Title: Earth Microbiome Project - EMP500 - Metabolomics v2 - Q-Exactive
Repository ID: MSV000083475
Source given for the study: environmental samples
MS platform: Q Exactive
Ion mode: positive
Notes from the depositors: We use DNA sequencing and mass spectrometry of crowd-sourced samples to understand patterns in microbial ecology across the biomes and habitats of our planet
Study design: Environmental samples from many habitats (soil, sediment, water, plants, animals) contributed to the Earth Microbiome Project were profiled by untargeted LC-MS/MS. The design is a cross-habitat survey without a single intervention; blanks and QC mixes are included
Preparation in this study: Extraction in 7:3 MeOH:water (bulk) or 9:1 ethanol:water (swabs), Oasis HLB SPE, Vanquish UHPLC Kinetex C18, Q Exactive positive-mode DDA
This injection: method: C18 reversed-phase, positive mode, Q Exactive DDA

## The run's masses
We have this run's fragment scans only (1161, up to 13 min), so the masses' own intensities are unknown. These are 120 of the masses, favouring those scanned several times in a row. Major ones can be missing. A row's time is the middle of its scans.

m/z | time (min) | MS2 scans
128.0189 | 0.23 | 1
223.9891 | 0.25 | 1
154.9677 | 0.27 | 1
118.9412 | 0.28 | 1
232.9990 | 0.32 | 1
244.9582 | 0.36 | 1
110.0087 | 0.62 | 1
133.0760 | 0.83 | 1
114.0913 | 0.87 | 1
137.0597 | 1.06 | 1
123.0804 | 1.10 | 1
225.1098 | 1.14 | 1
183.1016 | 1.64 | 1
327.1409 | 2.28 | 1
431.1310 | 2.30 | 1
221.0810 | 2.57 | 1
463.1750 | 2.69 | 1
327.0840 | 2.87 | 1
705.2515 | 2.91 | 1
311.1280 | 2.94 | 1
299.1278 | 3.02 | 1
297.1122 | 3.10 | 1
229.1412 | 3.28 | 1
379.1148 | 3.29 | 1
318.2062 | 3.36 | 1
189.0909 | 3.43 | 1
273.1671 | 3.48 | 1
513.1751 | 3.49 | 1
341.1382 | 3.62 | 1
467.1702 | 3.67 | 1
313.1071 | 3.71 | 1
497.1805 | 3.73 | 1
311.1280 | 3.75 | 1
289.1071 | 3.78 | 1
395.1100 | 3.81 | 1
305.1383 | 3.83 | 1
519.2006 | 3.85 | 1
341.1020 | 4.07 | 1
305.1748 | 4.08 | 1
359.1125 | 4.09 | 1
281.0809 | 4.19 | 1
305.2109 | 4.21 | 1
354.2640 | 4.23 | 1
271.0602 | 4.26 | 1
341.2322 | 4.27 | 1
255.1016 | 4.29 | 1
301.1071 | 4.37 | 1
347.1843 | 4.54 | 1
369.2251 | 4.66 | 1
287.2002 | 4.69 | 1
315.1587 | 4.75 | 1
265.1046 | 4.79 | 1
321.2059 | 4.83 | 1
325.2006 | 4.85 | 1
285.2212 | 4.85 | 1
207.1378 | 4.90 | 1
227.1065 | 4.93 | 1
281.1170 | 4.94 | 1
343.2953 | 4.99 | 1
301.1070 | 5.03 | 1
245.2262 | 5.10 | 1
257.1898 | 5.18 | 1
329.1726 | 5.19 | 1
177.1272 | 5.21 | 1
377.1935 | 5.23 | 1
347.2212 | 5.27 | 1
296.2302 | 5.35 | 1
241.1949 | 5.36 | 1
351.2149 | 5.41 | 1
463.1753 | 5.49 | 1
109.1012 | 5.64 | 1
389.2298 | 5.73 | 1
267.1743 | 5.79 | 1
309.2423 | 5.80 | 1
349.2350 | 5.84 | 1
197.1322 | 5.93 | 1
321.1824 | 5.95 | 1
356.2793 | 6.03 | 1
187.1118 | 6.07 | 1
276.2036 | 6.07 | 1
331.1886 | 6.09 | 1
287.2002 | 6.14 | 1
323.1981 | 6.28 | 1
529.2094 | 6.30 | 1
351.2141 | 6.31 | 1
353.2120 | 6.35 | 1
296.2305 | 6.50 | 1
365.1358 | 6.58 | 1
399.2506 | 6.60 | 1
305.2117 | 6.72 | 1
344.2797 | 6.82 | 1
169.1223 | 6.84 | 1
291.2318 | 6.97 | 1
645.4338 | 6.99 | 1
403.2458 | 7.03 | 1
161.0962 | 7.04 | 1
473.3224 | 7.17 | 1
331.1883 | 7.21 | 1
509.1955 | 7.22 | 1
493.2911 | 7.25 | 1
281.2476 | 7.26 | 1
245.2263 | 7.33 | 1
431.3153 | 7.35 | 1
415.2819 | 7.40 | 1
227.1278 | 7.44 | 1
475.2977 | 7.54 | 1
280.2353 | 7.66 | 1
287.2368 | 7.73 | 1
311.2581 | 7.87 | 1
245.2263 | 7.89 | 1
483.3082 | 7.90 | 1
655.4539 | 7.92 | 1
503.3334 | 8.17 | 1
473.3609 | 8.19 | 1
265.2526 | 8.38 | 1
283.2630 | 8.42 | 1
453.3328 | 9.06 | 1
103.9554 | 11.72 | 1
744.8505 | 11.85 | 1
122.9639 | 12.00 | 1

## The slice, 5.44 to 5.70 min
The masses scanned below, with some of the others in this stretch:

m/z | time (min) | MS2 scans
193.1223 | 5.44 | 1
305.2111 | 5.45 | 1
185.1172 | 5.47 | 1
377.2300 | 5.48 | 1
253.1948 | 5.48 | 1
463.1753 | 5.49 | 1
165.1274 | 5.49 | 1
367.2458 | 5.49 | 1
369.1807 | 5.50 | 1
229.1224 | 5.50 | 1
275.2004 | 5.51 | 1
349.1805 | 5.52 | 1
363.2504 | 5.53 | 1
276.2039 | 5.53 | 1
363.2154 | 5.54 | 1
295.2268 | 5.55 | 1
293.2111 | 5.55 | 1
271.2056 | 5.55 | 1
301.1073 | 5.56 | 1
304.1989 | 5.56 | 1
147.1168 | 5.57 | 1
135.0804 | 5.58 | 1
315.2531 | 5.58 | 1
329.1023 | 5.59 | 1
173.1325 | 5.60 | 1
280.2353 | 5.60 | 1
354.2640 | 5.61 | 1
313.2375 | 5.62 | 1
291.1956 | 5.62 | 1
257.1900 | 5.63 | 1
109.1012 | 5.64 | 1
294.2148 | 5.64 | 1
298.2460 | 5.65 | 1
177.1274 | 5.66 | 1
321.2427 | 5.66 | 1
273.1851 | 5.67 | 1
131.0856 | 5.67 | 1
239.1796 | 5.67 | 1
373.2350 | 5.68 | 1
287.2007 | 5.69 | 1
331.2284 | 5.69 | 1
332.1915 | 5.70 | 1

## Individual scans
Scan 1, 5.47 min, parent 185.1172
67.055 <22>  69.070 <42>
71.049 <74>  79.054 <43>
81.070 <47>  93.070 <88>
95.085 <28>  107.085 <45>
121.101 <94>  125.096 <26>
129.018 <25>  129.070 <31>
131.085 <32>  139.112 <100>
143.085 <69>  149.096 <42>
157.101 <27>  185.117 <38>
C10H17O3+; most likely C10H16O3 as [M+H]+. No structure assigned.
Assigned peaks:
  185.117 precursor
  149.096 C10H13O+ loss of 2 H2O
  139.112 C9H15O+ loss of CH2O2
  131.085 C10H11+ loss of 3 H2O
  125.096 C8H13O+ loss of C2H4O2
  107.085 C8H11+ loss of C2H6O3
  95.085 C7H11+ loss of C3H6O3
  93.070 C7H9+ loss of C3H8O3
  81.070 C6H9+
  79.054 C6H7+
  71.049 C4H7O+
  69.070 C5H9+
  67.055 C5H7+

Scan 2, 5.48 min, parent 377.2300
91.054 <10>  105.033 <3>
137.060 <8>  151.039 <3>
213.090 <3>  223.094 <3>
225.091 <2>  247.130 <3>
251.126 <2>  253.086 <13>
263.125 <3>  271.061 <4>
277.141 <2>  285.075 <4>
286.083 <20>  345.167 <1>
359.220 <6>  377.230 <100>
Ion formula probably C20H34NaO5+.

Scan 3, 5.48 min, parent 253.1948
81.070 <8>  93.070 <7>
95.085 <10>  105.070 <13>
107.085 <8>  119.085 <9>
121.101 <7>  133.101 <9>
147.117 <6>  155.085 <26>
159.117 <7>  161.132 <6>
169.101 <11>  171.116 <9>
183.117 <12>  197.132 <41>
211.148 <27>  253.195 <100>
Ion formula C19H25+; adduct and structure open.
Assigned peaks:
  253.195 precursor
  211.148 C16H19+ loss of C3H6
  197.132 C15H17+ loss of C4H8
  183.117 C14H15+ loss of C5H10
  171.116 C13H15+ loss of C6H10
  169.101 C13H13+ loss of C6H12
  161.132 C12H17+ loss of C7H8
  159.117 C12H15+ loss of C7H10
  155.085 C12H11+ loss of C7H14
  147.117 C11H15+
  133.101 C10H13+
  119.085 C9H11+
  107.085 C8H11+
  105.070 C8H9+
  95.085 C7H11+
  93.070 C7H9+
  81.070 C6H9+

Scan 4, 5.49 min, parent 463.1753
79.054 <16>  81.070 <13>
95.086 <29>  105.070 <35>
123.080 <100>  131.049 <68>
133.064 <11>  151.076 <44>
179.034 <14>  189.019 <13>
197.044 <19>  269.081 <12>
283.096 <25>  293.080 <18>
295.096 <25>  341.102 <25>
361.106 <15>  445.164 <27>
Ion formula probably C27H27O7+.
Assigned peaks:
  445.164 C27H25O6+ loss of H2O
  341.102 C19H17O6+
  295.096 C18H15O4+
  293.080 C18H13O4+
  283.096 C17H15O4+
  269.081 C16H13O4+
  197.044 C9H9O5+
  179.034 C9H7O4+
  151.076 C9H11O2+
  133.064 C9H9O+
  131.049 C9H7O+
  123.080 C8H11O+
  105.070 C8H9+
  95.086 C7H11+
  81.070 C6H9+
  79.054 C6H7+

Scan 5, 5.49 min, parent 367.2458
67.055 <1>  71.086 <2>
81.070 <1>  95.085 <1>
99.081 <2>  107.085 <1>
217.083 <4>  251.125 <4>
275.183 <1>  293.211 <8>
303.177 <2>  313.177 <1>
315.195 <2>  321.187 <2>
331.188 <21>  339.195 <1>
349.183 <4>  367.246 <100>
Ion formula C19H36NaO5+; adduct and structure open. This ion alone may not settle the call.

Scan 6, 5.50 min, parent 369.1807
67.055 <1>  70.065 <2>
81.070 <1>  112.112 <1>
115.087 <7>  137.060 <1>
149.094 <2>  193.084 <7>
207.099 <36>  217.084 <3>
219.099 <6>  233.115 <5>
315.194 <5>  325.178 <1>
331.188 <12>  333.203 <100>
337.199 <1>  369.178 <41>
Ion formula probably C21H25N2O4+. This ion alone may not settle the call. Some main peaks are unassigned, so the spectrum may be mixed.

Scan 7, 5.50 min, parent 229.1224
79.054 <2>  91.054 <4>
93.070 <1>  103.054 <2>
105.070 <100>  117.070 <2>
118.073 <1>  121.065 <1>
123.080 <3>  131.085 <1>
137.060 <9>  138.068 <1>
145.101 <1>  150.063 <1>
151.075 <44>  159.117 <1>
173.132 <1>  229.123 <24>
Ion formula C15H17O2+; adduct and structure open. Class: Stilbenes.
Assigned peaks:
  229.123 precursor
  151.075 C9H11O2+ loss of C6H6
  137.060 C8H9O2+ loss of C7H8
  105.070 C8H9+

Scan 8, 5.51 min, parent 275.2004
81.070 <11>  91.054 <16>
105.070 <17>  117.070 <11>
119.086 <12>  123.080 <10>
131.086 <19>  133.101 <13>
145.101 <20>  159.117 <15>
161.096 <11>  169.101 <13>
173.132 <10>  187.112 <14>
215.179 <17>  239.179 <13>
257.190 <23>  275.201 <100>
Ion formula C18H27O2+; adduct and structure open.
Assigned peaks:
  275.201 precursor
  257.190 C18H25O+ loss of H2O
  239.179 C18H23+ loss of 2 H2O
  215.179 C16H23+ loss of C2H4O2
  187.112 C13H15O+ loss of C5H12O
  173.132 C13H17+
  161.096 C11H13O+
  159.117 C12H15+
  145.101 C11H13+
  133.101 C10H13+
  131.086 C10H11+
  123.080 C8H11O+
  119.086 C9H11+
  117.070 C9H9+
  105.070 C8H9+
  91.054 C7H7+
  81.070 C6H9+

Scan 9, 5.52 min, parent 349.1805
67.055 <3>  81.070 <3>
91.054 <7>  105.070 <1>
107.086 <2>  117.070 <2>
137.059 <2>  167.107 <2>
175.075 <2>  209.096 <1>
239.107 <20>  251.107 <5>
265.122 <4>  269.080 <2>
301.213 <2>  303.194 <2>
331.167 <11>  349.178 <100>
Low-mass fragments fit 167.107 C10H15O2+, 117.070 C9H9+, 107.086 C8H11+, 105.070 C8H9+, 91.054 C7H7+, 81.070 C6H9+. Possible markers: 91.054 (benzyl or tropylium).

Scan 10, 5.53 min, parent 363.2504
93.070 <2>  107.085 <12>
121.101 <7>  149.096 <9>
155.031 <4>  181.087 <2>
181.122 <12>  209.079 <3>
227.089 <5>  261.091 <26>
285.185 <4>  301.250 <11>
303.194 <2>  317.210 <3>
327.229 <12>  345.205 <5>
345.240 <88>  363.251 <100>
Ion formula probably C20H36NaO4+.
Assigned peaks:
  363.251 precursor
  345.240 C20H34NaO3+ loss of H2O
  301.250 C19H34NaO+ loss of CH2O3
  181.122 C11H17O2+
  155.031 C5H8NaO4+
  149.096 C10H13O+
  107.085 C8H11+

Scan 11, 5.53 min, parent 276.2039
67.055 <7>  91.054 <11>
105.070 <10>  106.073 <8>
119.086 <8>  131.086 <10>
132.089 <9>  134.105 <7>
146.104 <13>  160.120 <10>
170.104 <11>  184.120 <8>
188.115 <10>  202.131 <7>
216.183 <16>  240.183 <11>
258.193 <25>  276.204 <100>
Ion formula C18H27O2+; adduct and structure open. The selected precursor is its M+1 isotope peak.

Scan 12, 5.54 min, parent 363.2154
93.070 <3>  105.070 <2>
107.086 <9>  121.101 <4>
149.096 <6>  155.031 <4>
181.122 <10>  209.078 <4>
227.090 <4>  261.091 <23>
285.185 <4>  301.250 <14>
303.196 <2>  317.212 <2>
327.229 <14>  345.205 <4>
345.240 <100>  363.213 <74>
Low-mass fragments fit 149.096 C10H13O+, 107.086 C8H11+.

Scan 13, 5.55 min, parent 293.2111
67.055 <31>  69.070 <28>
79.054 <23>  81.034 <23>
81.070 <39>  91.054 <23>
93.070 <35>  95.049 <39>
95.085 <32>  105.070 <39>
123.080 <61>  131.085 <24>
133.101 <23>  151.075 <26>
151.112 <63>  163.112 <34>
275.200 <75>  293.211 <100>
Ion formula C18H29O3+; adduct and structure open.
Assigned peaks:
  293.211 precursor
  275.200 C18H27O2+ loss of H2O
  163.112 C11H15O+
  151.112 C10H15O+
  151.075 C9H11O2+
  133.101 C10H13+
  131.085 C10H11+
  123.080 C8H11O+
  105.070 C8H9+
  95.085 C7H11+
  95.049 C6H7O+
  93.070 C7H9+
  91.054 C7H7+
  81.070 C6H9+
  81.034 C5H5O+
  79.054 C6H7+
  69.070 C5H9+
  67.055 C5H7+

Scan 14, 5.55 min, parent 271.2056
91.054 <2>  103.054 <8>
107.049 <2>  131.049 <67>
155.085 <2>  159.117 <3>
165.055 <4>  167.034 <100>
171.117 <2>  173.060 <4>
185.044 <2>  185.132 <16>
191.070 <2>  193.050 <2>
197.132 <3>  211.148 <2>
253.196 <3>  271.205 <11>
Ion formula C19H27O+; adduct and structure open. A better scan would help confirm this.

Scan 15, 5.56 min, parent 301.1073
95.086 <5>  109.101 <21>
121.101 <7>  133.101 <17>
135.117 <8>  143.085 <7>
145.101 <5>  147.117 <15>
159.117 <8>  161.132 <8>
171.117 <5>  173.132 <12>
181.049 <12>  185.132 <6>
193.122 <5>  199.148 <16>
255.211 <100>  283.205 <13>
Low-mass fragments fit 159.117 C12H15+, 147.117 C11H15+, 143.085 C11H11+, 133.101 C10H13+.

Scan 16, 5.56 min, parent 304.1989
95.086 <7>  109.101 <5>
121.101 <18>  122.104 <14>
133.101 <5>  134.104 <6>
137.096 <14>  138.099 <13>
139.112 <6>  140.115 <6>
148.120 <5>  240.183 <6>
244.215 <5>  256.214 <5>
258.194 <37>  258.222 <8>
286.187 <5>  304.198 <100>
Neutral losses: H2O to 286.187, CH2O2 to 258.194, CH2O2 + H2O to 240.183. Low-mass fragments fit 139.112 C9H15O+, 137.096 C9H13O+, 133.101 C10H13+, 109.101 C8H13+, 95.086 C7H11+.

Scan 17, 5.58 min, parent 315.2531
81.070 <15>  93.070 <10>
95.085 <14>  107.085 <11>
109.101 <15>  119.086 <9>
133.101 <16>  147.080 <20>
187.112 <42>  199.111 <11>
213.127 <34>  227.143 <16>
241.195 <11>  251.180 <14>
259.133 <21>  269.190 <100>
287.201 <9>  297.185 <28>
Ion formula C18H35O4+; adduct and structure open. A better scan would help confirm this. Some main peaks are unassigned, so the spectrum may be mixed.

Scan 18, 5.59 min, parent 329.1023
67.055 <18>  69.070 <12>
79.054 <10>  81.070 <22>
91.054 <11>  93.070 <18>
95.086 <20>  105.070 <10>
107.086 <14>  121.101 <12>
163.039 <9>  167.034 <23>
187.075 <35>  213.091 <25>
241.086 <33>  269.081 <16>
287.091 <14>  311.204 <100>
Neutral losses: C2H2O to 287.091, C2H4O2 to 269.081. Low-mass fragments fit 107.086 C8H11+, 105.070 C8H9+, 95.086 C7H11+, 93.070 C7H9+, 91.054 C7H7+, 81.070 C6H9+, 79.054 C6H7+, 69.070 C5H9+, 67.055 C5H7+.

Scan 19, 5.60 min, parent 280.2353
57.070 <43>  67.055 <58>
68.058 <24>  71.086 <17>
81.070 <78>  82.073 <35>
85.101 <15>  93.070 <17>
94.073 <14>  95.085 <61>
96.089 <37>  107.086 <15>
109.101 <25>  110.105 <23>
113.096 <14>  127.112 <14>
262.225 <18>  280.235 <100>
Ion formula C18H31O2+; adduct and structure open. The selected precursor is its M+1 isotope peak.

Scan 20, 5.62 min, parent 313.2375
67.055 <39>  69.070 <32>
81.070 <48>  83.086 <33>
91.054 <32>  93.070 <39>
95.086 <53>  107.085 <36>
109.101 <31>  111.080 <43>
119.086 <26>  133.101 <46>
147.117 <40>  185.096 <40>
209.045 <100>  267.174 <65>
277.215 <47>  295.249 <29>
Ion formula C18H33O4+; adduct and structure open.
Assigned peaks:
  277.215 C18H29O2+ loss of 2 H2O
  147.117 C11H15+
  133.101 C10H13+
  119.086 C9H11+
  111.080 C7H11O+
  109.101 C8H13+
  107.085 C8H11+
  95.086 C7H11+
  93.070 C7H9+
  91.054 C7H7+
  83.086 C6H11+
  81.070 C6H9+
  69.070 C5H9+
  67.055 C5H7+

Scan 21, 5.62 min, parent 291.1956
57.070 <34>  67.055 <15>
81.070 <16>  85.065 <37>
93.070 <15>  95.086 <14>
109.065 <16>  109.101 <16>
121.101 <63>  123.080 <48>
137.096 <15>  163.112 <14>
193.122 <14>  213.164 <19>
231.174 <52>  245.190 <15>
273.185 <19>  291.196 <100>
C18H27O3+; most likely C18H26O3 as [M+H]+. No structure assigned.
Chance of each structure for C18H26O3 [M+H]+:
  COC(=O)C1(C)CCCC2(C)C3CCC(=O)C=C3CCC12 0.28
  COC(=O)C1(C)CCCC2(C)C3=CC(=O)CCC3CCC12 0.06
  C=C1CCC2C(C(=O)OC)CCCC2(C)C1C=CC(C)=O 0.05
  not listed 0.61
Assigned peaks:
  291.196 precursor
  273.185 C18H25O2+ loss of H2O
  245.190 C17H25O+ loss of CH2O2
  231.174 C16H23O+ loss of C2H4O2
  213.164 C16H21+ loss of C2H6O3
  193.122 C12H17O2+ loss of C6H10O
  163.112 C11H15O+
  137.096 C9H13O+
  123.080 C8H11O+
  109.101 C8H13+
  109.065 C7H9O+
  95.086 C7H11+
  93.070 C7H9+
  85.065 C5H9O+
  81.070 C6H9+
  67.055 C5H7+
  57.070 C4H9+

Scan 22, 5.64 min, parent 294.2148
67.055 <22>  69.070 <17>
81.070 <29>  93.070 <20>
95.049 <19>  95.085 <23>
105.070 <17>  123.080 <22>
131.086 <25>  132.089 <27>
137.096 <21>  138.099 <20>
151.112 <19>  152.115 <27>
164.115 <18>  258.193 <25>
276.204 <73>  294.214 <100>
Ion formula C18H29O3+; adduct and structure open. The selected precursor is its M+1 isotope peak.

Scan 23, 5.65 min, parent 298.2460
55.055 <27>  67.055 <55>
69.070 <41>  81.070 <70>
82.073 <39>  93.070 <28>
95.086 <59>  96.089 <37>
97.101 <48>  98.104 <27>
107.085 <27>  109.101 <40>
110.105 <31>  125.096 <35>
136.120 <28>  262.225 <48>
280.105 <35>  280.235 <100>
Ion formula C18H33O3+; adduct and structure open. The selected precursor is its M+1 isotope peak.

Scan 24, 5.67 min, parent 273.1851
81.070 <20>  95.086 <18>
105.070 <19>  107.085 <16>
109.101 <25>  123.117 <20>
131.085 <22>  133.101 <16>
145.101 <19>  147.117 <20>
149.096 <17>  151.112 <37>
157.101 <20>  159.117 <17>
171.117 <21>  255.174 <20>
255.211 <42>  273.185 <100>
Ion formula C18H25O2+; adduct and structure open.
Assigned peaks:
  273.185 precursor
  255.174 C18H23O+ loss of H2O
  171.117 C13H15+
  159.117 C12H15+
  157.101 C12H13+
  151.112 C10H15O+
  149.096 C10H13O+
  147.117 C11H15+
  145.101 C11H13+
  133.101 C10H13+
  131.085 C10H11+
  123.117 C9H15+
  109.101 C8H13+
  107.085 C8H11+
  105.070 C8H9+
  95.086 C7H11+
  81.070 C6H9+

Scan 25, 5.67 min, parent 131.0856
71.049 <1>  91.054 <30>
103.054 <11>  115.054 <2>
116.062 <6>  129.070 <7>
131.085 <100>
Ion formula C10H11+; adduct and structure open. Class: Benzene and substituted derivatives.
Assigned peaks:
  131.085 precursor
  116.062 C9H8+•
  115.054 C9H7+ loss of CH4
  103.054 C8H7+ loss of C2H4
  91.054 C7H7+ loss of C3H4

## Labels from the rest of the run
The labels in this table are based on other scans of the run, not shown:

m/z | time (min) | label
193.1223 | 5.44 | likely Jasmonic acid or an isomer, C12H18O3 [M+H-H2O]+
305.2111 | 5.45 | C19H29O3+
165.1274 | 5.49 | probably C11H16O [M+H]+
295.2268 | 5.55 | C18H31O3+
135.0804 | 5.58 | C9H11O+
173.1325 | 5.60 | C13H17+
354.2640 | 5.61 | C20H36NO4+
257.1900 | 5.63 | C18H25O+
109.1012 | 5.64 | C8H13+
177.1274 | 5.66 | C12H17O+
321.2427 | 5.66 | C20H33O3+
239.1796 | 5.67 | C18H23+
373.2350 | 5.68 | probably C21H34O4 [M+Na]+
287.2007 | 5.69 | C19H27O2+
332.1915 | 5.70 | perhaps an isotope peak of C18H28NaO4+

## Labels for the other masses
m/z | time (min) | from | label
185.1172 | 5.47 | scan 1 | probably C10H16O3 [M+H]+
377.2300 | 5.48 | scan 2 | tentatively C20H34NaO5+
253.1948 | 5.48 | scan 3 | C19H25+
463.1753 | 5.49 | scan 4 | tentatively C27H27O7+
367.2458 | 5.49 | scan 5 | probably C19H36NaO5+
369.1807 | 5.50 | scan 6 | tentatively C21H25N2O4+ (the spectrum may be mixed)
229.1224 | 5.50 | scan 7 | C15H17O2+
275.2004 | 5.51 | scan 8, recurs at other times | C18H27O2+ (perhaps background, or a peak's tail)
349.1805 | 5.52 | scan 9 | not assigned
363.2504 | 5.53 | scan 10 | tentatively C20H36NaO4+
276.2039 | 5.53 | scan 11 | perhaps an isotope peak of C18H27O2+
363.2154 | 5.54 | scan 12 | not assigned
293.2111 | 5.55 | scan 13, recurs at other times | C18H29O3+ (perhaps background, or a peak's tail)
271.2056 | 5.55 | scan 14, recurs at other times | probably C19H27O+ (perhaps background, or a peak's tail)
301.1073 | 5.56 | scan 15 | not assigned
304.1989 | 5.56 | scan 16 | not assigned
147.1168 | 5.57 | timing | probably [M+H-H2O]+ of the molecule that gives 165.1274 (C11H16O)
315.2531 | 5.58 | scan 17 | probably C18H35O4+ (the spectrum may be mixed)
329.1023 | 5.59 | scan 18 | not assigned
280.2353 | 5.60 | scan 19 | perhaps an isotope peak of C18H31O2+
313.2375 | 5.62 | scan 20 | C18H33O4+
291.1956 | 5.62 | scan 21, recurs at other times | probably C18H26O3 [M+H]+ (perhaps background, or a peak's tail)
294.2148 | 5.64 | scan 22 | perhaps an isotope peak of C18H29O3+
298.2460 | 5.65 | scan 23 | perhaps an isotope peak of C18H33O3+
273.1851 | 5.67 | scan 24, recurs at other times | C18H25O2+ (perhaps background, or a peak's tail)
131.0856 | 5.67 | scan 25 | C10H11+
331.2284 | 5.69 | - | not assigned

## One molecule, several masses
- At 5.49 min, 2 masses probably come from one molecule, C11H16O: 165.1274 [M+H]+ and 147.1168 [M+H-H2O]+.